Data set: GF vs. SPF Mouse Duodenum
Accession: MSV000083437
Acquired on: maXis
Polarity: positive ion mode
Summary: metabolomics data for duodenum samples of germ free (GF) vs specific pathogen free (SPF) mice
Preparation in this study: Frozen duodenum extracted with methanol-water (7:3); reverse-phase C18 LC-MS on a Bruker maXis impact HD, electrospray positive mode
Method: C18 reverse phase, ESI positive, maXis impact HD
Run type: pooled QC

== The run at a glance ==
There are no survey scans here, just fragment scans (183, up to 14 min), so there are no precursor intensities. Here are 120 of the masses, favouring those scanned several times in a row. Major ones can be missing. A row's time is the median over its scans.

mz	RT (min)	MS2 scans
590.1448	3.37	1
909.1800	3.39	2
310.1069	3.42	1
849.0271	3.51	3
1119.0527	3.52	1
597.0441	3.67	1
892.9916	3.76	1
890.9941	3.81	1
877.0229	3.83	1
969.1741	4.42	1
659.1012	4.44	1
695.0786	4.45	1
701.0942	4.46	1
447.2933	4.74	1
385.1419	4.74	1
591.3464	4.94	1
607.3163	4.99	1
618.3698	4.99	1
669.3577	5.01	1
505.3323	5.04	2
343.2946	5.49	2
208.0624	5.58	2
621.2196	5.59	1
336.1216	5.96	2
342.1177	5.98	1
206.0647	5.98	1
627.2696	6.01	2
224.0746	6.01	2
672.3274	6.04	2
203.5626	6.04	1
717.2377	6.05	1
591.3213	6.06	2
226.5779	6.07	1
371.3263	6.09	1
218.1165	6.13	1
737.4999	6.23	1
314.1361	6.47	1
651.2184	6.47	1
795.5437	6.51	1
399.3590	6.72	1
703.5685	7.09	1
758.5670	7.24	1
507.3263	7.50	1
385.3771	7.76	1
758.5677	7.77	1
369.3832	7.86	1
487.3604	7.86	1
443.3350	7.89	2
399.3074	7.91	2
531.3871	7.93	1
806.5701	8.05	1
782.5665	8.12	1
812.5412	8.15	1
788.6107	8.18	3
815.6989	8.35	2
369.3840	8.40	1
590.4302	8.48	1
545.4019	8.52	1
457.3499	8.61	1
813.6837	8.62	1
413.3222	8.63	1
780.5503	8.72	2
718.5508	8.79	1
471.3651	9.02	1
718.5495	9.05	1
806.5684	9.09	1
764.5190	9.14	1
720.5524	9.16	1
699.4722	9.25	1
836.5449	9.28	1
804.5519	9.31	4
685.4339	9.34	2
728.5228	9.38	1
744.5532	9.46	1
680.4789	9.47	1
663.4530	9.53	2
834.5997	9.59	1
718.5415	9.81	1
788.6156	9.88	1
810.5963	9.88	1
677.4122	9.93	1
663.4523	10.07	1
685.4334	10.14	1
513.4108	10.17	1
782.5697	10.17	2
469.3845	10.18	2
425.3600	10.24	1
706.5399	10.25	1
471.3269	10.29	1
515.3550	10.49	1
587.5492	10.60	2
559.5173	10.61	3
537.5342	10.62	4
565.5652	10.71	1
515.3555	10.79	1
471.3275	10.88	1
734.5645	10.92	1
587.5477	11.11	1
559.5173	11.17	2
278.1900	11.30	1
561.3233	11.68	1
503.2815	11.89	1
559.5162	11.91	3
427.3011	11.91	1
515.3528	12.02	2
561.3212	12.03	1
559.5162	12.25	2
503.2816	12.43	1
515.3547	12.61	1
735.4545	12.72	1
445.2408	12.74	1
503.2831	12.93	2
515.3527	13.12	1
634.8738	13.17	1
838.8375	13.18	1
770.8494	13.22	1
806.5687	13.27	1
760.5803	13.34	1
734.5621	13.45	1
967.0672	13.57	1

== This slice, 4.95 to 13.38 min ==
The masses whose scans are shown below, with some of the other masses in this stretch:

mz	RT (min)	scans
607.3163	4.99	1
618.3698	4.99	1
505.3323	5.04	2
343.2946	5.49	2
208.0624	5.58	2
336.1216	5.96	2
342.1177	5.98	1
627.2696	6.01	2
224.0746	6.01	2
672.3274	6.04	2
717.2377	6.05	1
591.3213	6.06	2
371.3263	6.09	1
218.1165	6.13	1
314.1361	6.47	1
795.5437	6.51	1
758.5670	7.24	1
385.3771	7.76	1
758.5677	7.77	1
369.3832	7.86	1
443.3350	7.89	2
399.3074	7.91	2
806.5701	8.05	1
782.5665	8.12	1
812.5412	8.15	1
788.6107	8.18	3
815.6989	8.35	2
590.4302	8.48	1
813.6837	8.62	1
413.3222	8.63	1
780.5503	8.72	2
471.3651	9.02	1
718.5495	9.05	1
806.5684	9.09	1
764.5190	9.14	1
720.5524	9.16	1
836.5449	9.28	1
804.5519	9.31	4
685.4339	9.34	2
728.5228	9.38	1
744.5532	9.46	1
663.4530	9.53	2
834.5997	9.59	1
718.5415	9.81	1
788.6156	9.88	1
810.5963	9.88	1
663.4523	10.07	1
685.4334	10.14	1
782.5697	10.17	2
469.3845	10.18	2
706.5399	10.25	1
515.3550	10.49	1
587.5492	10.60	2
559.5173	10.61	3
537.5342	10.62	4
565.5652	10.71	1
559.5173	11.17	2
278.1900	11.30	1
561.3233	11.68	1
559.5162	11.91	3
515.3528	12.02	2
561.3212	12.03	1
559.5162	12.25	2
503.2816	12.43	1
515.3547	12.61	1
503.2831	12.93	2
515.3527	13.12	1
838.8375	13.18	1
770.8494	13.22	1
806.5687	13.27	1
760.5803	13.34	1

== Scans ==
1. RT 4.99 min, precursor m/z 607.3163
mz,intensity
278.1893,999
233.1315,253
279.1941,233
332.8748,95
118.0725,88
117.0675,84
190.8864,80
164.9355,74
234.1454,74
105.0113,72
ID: Ion formula probably C38H43N2O5+. Confidence 0.58.
Peaks: 233.1315 = C18H17+; 278.1893 = C20H24N+

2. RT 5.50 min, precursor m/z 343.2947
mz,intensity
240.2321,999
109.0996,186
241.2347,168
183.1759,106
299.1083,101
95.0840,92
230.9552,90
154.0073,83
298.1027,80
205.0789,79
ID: The ion is C19H39N2O3+. Confidence 1.00. Likely class: Carboxylic acids and derivatives.
Peaks: 240.2321 = C15H30NO+ loss of C4H9NO2

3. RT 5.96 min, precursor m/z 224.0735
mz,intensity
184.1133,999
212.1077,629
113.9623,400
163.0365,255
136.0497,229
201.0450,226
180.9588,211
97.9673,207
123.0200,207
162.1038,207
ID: No formula scored well. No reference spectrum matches.

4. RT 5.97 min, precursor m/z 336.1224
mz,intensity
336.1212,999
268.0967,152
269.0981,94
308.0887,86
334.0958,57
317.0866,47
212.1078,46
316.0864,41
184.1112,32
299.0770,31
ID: Coumarin 314, CCOC(=O)c1cc2cc3c4c(c2oc1=O)CCCN4CCC3; C18H19NO4, [M+Na]+. No standard was run.

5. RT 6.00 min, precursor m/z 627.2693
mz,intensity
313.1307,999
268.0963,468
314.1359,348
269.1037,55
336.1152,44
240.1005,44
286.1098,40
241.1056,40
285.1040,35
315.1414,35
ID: Appears at about the same time as scan 4, and the two masses fit one molecule, C18H19NO4, as [M+Na]+ there and [2M+H]+ here. That would make the ion C36H39N2O8+.
Peaks: 268.0963 = C16H14NO3+; 313.1307 = C18H19NO4+•

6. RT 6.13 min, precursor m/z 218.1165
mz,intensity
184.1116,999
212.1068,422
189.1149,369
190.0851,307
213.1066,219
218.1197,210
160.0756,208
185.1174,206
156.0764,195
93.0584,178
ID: Precursor loses C2H4 to 190.0851. No formula scored well. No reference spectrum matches.

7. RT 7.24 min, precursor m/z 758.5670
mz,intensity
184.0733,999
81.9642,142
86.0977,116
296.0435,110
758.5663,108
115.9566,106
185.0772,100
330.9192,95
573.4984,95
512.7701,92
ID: Lipid: PC 34:2 (C42H80NO8P, [M+H]+).
Peaks: 184.0733 = C5H15NO4P+; 573.4984 = C34H70O4P+ loss of C8H11NO4; 758.5663 = C42H81NO8P+ (precursor)

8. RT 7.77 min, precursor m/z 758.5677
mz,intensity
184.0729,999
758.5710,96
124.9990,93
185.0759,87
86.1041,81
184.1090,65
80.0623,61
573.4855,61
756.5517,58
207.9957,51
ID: Probably PC 34:2, C42H80NO8P, as [M+H]+. Confidence 0.75.
Peaks: 124.9990 = C2H6O4P+; 184.0729 = C5H15NO4P+; 184.1090 = C6H19NO3P+; 573.4855 = C37H65O4+; 758.5710 = C42H81NO8P+ (precursor)

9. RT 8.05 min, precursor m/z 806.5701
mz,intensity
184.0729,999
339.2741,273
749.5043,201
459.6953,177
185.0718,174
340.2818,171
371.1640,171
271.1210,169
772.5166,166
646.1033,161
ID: PC 38:6, C46H80NO8P, [M+H]+; phosphatidylcholine by its class-specific fragments.
Peaks: 184.0729 = C5H15NO4P+; 271.1210 = C16H17NO3+•; 371.1640 = C25H23O3+

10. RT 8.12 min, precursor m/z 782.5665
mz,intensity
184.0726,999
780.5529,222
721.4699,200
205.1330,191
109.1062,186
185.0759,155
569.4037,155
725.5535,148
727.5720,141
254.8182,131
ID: Ion formula probably C44H81NO8P+.

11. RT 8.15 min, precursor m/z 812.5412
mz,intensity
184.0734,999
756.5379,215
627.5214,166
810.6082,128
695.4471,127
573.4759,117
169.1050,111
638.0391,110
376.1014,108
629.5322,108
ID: Probably PC 36:5;O2, C44H78NO10P, as [M+H]+. Confidence 0.75.
Peaks: 184.0734 = C5H15NO4P+; 573.4759 = C36H63NO4+•; 627.5214 = C37H71O7+ loss of C7H8NO3P; 629.5322 = C37H73O7+ loss of C7H6NO3P

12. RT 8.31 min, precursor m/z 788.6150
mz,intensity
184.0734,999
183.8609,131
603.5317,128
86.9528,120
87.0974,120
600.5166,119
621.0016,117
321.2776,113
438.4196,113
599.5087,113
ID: Level 3: PC 36:1 | C44H86NO8P | [M+H]+.
Peaks: 184.0734 = C5H15NO4P+; 321.2776 = C21H37O2+

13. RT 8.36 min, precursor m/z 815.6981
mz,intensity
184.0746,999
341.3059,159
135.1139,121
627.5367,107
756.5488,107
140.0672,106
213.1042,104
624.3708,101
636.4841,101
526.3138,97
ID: Level 3: SM 42:1;O2 | C47H95N2O6P | [M+H]+. Only the total of carbons and double bonds is known.
Peaks: 341.3059 = C21H41O3+

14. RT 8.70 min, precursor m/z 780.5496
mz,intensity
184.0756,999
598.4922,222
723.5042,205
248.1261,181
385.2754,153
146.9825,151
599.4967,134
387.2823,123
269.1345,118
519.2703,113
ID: A weak lead: PC 36:5, C44H78NO8P, [M+H]+. A better scan would help confirm this. Confidence 0.70.
Peaks: 184.0756 = C12H10NO+; 385.2754 = C25H37O3+

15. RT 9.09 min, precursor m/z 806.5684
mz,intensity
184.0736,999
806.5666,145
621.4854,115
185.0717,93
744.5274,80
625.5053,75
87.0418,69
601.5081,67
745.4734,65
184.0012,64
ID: Likely formula C46H80NO8P ([M+H]+, ion C46H81NO8P+). Confidence 0.84. Likely class: Glycerophospholipids.
Peaks: 184.0012 = C3H7NO6P+; 184.0736 = C5H15NO4P+; 806.5666 = C46H81NO8P+ (precursor)

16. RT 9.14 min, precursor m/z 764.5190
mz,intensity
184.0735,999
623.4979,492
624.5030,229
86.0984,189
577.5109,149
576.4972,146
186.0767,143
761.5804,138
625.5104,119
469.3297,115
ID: Precursor ion composition C43H75NO8P+; no structure assigned.
Peaks: 184.0735 = C5H15NO4P+; 576.4972 = C36H66NO4+ loss of C7H9O4P

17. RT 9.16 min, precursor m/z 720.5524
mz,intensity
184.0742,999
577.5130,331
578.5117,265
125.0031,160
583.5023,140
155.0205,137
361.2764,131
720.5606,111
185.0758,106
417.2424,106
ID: Ion formula probably C39H79NO8P+. Confidence 0.87. Likely class: Glycerophospholipids.
Peaks: 155.0205 = C6H5NO4+•; 184.0742 = C5H15NO4P+; 361.2764 = C26H35N+•; 578.5117 = C36H68NO4+; 720.5606 = C39H79NO8P+ (precursor)

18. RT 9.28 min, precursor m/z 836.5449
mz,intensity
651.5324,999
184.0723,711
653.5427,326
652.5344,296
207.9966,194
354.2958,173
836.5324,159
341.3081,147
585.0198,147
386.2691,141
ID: Ion formula probably C46H79NO10P+.

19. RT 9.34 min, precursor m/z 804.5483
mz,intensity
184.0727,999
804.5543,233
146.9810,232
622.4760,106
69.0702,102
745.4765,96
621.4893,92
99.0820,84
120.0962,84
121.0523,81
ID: A weak lead: PC 38:7, C46H78NO8P, [M+H]+. A better scan would help confirm this. Confidence 0.70.
Peaks: 69.0702 = C5H9+; 184.0727 = C5H15NO4P+; 621.4893 = C41H65O4+ loss of C5H14NO4P; 804.5543 = C46H79NO8P+ (precursor)

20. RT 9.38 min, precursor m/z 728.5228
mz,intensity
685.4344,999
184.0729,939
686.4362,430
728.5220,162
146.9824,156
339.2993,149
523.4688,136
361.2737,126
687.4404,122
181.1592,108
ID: Ion formula probably C40H75NO8P+. Much of the strong signal is not assigned to this ion.

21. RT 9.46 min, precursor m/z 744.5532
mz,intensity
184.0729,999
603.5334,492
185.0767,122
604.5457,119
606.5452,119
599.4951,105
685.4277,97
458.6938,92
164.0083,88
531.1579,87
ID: The ion is C41H79NO8P+. Confidence 0.99. Likely class: Glycerophospholipids.
Peaks: 184.0729 = C5H15NO4P+; 603.5334 = C39H71O4+ loss of C2H8NO4P; 604.5457 = C35H75NO4P+ loss of C6H4O4; 606.5452 = C38H72NO4+ loss of C3H7O4P

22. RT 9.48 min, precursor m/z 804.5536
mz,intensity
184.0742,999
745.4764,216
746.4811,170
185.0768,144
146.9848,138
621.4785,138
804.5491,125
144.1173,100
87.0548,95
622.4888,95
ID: [M+H]+ of PC 38:7, C46H78NO8P. Confidence 0.91.
Peaks: 146.9848 = C4H4O4P+; 184.0742 = C5H15NO4P+; 804.5491 = C46H79NO8P+ (precursor)

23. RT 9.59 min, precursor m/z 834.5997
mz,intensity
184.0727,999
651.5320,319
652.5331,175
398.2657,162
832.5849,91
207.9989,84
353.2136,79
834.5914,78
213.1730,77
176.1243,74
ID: phosphatidylcholine; PC 40:6; C48H84NO8P; [M+H]+.
Peaks: 184.0727 = C5H15NO4P+; 398.2657 = C18H41NO6P+

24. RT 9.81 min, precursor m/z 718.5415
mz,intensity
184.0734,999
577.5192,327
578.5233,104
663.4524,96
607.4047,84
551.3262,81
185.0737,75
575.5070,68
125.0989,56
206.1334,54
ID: The ion is best explained as C39H77NO8P+.
Peaks: 184.0734 = C5H15NO4P+; 577.5192 = C37H69O4+ loss of C2H8NO4P

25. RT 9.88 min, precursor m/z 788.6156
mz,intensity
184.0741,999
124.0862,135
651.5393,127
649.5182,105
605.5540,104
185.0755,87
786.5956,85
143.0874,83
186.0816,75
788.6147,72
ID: Level 3: PC 36:1 | C44H86NO8P | [M+H]+.
Peaks: 184.0741 = C5H15NO4P+; 605.5540 = C42H71NO+•; 649.5182 = C36H74O7P+ loss of C8H13NO; 788.6147 = C44H87NO8P+ (precursor)

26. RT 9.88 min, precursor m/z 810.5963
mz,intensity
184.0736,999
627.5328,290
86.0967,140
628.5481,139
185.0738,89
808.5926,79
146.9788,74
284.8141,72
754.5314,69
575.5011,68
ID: Comes out with scan 25, and together they fit one molecule, C44H86NO8P, as [M+H]+ there and [M+Na]+ here. That would make the ion C44H86NNaO8P+.
Peaks: 86.0967 = C5H12N+

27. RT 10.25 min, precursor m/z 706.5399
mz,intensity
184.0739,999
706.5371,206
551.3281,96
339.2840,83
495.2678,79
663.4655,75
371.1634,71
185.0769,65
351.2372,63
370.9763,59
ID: PC 30:0, C38H76NO8P, [M+H]+; phosphatidylcholine by its class-specific fragments.
Peaks: 184.0739 = C5H15NO4P+; 706.5371 = C38H77NO8P+ (precursor)

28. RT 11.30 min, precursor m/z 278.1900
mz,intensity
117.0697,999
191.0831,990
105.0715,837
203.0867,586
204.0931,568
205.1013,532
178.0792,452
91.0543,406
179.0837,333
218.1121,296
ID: Ion formula probably C20H24N+. This spectrum alone may not be enough to confirm it. Much of the strong signal is not assigned to this ion.

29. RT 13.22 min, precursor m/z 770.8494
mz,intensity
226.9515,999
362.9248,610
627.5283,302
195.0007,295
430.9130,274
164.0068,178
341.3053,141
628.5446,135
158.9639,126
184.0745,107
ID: No formula scored well. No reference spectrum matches.

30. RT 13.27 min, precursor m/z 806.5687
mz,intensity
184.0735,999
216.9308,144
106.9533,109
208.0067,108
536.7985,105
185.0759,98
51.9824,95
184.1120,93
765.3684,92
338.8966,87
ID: phosphatidylcholine; PC 38:6; C46H80NO8P; [M+H]+.
Peaks: 106.9533 = CO4P+; 184.0735 = C5H15NO4P+; 184.1120 = C13H14N+

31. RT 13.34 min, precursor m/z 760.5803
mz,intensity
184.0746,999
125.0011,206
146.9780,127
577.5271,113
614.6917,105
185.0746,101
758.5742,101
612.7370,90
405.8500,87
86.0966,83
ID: Ion formula probably C42H83NO8P+. A better scan would help confirm this.

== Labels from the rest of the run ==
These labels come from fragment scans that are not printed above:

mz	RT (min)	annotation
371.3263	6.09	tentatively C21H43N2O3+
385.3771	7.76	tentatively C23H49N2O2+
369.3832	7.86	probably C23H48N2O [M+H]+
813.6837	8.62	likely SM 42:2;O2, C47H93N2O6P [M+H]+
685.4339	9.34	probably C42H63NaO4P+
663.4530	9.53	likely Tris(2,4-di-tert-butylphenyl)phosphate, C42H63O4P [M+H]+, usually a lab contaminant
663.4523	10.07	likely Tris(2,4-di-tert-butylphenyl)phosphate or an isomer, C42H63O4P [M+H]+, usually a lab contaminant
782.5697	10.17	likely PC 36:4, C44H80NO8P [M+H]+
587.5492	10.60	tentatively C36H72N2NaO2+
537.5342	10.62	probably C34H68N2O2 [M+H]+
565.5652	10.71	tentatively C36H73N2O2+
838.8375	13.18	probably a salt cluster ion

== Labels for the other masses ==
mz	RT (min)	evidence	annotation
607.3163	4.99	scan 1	tentatively C38H43N2O5+
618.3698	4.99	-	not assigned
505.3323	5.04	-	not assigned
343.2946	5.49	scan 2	C19H39N2O3+
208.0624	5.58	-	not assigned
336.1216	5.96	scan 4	likely Coumarin 314, C18H19NO4 [M+Na]+, usually a lab contaminant
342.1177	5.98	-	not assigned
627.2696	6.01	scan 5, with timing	probably [2M+H]+ of the molecule that gives 336.1216 (likely Coumarin 314), usually a lab contaminant
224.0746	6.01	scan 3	not assigned
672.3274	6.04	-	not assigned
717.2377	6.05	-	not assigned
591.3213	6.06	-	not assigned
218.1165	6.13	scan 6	not assigned
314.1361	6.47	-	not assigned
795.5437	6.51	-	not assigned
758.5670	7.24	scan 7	PC 34:2, C42H80NO8P [M+H]+
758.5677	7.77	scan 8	likely PC 34:2, C42H80NO8P [M+H]+
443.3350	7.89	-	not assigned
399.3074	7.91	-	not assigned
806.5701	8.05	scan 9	PC 38:6, C46H80NO8P [M+H]+
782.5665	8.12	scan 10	tentatively C44H81NO8P+
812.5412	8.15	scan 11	likely PC 36:5;O2, C44H78NO10P [M+H]+
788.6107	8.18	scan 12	PC 36:1, C44H86NO8P [M+H]+
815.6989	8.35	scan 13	SM 42:1;O2, C47H95N2O6P [M+H]+
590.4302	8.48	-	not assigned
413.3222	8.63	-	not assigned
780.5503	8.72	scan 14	tentatively PC 36:5, C44H78NO8P [M+H]+
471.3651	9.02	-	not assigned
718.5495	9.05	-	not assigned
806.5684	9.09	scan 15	probably C46H80NO8P [M+H]+
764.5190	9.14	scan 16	C43H75NO8P+
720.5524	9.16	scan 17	tentatively C39H79NO8P+
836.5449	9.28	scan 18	tentatively C46H79NO10P+
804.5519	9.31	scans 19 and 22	PC 38:7, C46H78NO8P [M+H]+
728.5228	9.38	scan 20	tentatively C40H75NO8P+ (the spectrum may be mixed)
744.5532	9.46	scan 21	C41H79NO8P+
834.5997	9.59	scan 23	PC 40:6, C48H84NO8P [M+H]+
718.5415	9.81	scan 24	C39H77NO8P+
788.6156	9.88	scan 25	PC 36:1, C44H86NO8P [M+H]+
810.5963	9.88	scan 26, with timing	probably [M+Na]+ of the molecule that gives 788.6156 (PC 36:1)
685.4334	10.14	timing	probably [M+Na]+ of the molecule that gives 663.4523 (likely Tris(2,4-di-tert-butylphenyl)phosphate or an isomer), usually a lab contaminant
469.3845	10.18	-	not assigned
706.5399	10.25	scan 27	PC 30:0, C38H76NO8P [M+H]+
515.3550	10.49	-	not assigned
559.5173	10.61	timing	probably [M+Na]+ of the molecule that gives 537.5342 (C34H68N2O2)
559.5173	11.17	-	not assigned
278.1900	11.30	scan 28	tentatively C20H24N+ (the spectrum may be mixed)
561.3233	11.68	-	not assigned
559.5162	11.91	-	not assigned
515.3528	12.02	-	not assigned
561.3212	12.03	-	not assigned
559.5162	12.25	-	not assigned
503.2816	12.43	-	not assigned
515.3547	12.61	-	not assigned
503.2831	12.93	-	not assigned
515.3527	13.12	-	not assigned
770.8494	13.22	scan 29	not assigned
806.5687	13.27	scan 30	PC 38:6, C46H80NO8P [M+H]+
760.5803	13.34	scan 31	tentatively C42H83NO8P+

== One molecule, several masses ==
- At 5.96 min, 2 masses probably come from one molecule, likely Coumarin 314 (C18H19NO4), usually a lab contaminant: 336.1216 [M+Na]+ and 627.2696 [2M+H]+.
- At 9.88 min, 2 masses probably come from one molecule, PC 36:1 (C44H86NO8P): 788.6156 [M+H]+ and 810.5963 [M+Na]+.
- At 10.07 min, 2 masses probably come from one molecule, likely Tris(2,4-di-tert-butylphenyl)phosphate or an isomer (C42H63O4P), usually a lab contaminant: 663.4523 [M+H]+ and 685.4334 [M+Na]+.
- At 10.62 min, 2 masses probably come from one molecule, C34H68N2O2: 537.5342 [M+H]+ and 559.5173 [M+Na]+.